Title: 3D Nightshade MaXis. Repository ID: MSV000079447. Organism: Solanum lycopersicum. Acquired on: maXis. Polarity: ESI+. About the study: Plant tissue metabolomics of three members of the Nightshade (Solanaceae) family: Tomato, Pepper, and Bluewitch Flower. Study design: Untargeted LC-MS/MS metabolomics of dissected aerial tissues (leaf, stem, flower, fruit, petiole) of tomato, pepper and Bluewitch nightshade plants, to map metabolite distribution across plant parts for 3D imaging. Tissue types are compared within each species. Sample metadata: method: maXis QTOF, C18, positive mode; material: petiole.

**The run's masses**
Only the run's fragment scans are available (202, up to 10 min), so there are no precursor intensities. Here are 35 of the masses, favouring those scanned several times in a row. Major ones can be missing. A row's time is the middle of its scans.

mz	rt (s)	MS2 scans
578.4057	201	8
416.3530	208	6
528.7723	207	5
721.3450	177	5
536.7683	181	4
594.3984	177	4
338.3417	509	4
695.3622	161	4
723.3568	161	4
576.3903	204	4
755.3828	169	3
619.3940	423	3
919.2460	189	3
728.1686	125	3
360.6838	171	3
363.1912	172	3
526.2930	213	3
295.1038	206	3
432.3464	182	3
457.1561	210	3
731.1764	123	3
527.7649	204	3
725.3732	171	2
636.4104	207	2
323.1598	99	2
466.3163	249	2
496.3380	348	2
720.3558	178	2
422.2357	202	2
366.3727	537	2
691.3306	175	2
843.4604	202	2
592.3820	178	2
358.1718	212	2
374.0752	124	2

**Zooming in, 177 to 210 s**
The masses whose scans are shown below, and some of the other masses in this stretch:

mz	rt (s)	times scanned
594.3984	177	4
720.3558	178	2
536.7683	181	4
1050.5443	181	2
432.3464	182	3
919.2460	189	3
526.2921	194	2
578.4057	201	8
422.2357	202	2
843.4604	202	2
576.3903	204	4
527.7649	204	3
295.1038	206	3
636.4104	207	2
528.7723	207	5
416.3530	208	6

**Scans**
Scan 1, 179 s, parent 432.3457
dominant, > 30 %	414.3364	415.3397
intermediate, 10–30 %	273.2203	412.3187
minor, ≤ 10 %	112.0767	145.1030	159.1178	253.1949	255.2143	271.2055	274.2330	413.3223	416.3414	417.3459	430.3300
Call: C27H46NO3+; most likely C27H45NO3 as [M+H]+. No structure assigned. Class: Steroids and steroid derivatives. This scan alone may not settle the call.
Possible structures for C27H45NO3 [M+H]+ (probability): CC1CNC2(OC3CC4C5CCC6CC(O)CCC6(C)C5CCC4(C)C3C2C)C(O)C1 16%; Peimine, CC1CCC2N(C1)CC1C3CC4C(CC(O)C5CC(O)CCC54C)C3CCC1C2(C)O 8%; CC1CNC2C(C)C3C(CC4C5CCC6CC(O)CCC6(C)C5CCC43C)OC2(O)C1 8%; CC1CNC2(CC1O)OC1CC3C4CCC5CC(O)CCC5(C)C4CCC3(C)C1C2C 4%; something else 64%
Peaks: m/z 112.0767 C6H10NO+; m/z 414.3364 C27H44NO2+ loss of H2O

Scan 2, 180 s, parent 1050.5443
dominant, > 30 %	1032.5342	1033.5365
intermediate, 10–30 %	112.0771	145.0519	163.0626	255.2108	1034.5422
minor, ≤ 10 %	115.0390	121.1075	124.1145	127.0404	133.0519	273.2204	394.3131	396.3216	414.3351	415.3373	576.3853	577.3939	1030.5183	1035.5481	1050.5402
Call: C50H84NO22+; most likely C50H83NO22 as [M+H]+. No structure assigned.

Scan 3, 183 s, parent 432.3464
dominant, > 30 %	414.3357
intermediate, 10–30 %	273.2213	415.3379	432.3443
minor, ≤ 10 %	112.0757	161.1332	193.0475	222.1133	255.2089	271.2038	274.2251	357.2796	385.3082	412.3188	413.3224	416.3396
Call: C27H46NO3+; most likely C27H45NO3 as [M+H]+. No structure assigned. Class: Steroids and steroid derivatives. This scan alone may not settle the call.
Possible structures for C27H45NO3 [M+H]+ (probability): CC1CNC2(OC3CC4C5CCC6CC(O)CCC6(C)C5CCC4(C)C3C2C)C(O)C1 16%; Peimine, CC1CCC2N(C1)CC1C3CC4C(CC(O)C5CC(O)CCC54C)C3CCC1C2(C)O 8%; CC1CNC2C(C)C3C(CC4C5CCC6CC(O)CCC6(C)C5CCC43C)OC2(O)C1 8%; CC1CNC2(CC1O)OC1CC3C4CCC5CC(O)CCC5(C)C4CCC3(C)C1C2C 4%; something else 64%
Peaks: m/z 112.0757 C6H10NO+; m/z 161.1332 C12H17+; m/z 273.2213 C19H29O+; m/z 414.3357 C27H44NO2+ loss of H2O

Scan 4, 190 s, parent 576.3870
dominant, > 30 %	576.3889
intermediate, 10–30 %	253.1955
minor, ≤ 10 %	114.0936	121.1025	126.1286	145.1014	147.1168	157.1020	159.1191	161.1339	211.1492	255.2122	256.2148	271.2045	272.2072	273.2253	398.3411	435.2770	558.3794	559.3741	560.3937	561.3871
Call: [M+H]+ of C33H53NO7; a weak lead is 3beta-{O-glucopyranosyloxy}-22alphaN-spirosol-5-ene, CC1CCC2(NC1)OC1CC3C4CC=C5CC(OC6OC(CO)C(O)C(O)C6O)CCC5(C)C4CCC3(C)C1C2C or something close to it. Class: Steroids and steroid derivatives.
Peaks: m/z 121.1025 C9H13+; m/z 126.1286 C8H16N+; m/z 145.1014 C11H13+; m/z 147.1168 C11H15+; m/z 157.1020 C12H13+; m/z 161.1339 C12H17+; m/z 211.1492 C16H19+; m/z 253.1955 C19H25+; m/z 255.2122 C19H27+; m/z 435.2770 C25H39O6+; m/z 558.3794 C33H52NO6+ loss of H2O; m/z 576.3889 C33H54NO7+ precursor

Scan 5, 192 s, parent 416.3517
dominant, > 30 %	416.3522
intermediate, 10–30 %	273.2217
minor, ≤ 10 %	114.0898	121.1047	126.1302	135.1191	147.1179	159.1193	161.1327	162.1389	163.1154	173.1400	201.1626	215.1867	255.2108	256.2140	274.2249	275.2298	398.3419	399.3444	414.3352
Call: [M+H]+ of C27H45NO2; a weak lead is Tomatidine, CC1CCC2(NC1)OC1CC3C4CCC5CC(O)CCC5(C)C4CCC3(C)C1C2C or something close to it. Class: Steroids and steroid derivatives. This scan alone may not settle the call.
Possible structures for C27H45NO2 [M+H]+ (probability): Tomatidine, CC1CCC2(NC1)OC1CC3C4CCC5CC(O)CCC5(C)C4CCC3(C)C1C2C 30%; CC1=C(CCC(C)CN)OC2CC3C4CCC5CC(O)CCC5(C)C4CCC3(C)C12 4%; something else 66%
Peaks: m/z 147.1179 C11H15+; m/z 161.1327 C12H17+; m/z 255.2108 C19H27+; m/z 273.2217 C19H29O+; m/z 398.3419 C27H44NO+ loss of H2O; m/z 416.3522 C27H46NO2+ precursor

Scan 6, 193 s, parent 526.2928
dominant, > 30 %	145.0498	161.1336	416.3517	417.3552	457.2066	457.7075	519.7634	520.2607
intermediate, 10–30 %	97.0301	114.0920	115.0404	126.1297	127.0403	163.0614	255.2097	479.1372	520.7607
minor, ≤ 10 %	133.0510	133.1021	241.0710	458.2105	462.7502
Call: Fragments with one fitting formula: 161.1336 C12H17+, 133.1021 C10H13+, 126.1297 C8H16N+, 97.0301 C5H5O2+.

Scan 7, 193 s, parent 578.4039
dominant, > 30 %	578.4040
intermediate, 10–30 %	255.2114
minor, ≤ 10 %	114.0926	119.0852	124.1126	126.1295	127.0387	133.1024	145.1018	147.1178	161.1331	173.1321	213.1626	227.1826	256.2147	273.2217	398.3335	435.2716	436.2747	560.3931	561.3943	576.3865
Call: Likely CC1CCC2(NC1)OC1CC3C4CCC5CC(OC6OC(CO)C(O)C(O)C6O)CCC5(C)C4CCC3(C)C1C2C or a close isomer (C33H55NO7, [M+H]+). Class: Steroids and steroid derivatives.
Peaks: m/z 114.0926 C6H12NO+; m/z 119.0852 C9H11+; m/z 126.1295 C8H16N+; m/z 127.0387 C6H7O3+; m/z 133.1024 C10H13+; m/z 145.1018 C11H13+; m/z 147.1178 C11H15+; m/z 161.1331 C12H17+; m/z 173.1321 C13H17+; m/z 227.1826 C17H23+; m/z 255.2114 C19H27+; m/z 273.2217 C19H29O+; m/z 560.3931 C33H54NO6+ loss of H2O; m/z 578.4040 C33H56NO7+ precursor

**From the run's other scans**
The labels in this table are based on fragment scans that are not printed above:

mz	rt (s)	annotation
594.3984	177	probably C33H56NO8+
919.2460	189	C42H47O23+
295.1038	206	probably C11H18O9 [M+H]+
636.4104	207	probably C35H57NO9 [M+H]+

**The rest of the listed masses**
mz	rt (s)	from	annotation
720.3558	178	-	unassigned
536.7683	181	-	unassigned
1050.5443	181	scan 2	probably C50H83NO22 [M+H]+
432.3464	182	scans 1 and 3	probably C27H45NO3 [M+H]+
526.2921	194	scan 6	unassigned
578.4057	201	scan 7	likely CC1CCC2(NC1)OC1CC3C4CCC5CC(OC6OC(CO)C(O)C(O)C6O)CCC5(C)C4CCC3(C)C1C2C or an isomer, C33H55NO7 [M+H]+
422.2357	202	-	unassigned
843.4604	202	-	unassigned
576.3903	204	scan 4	tentatively 3beta-{O-glucopyranosyloxy}-22alphaN-spirosol-5-ene or an isomer, C33H53NO7 [M+H]+
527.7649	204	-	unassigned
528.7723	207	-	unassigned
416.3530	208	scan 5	tentatively Tomatidine or an isomer, C27H45NO2 [M+H]+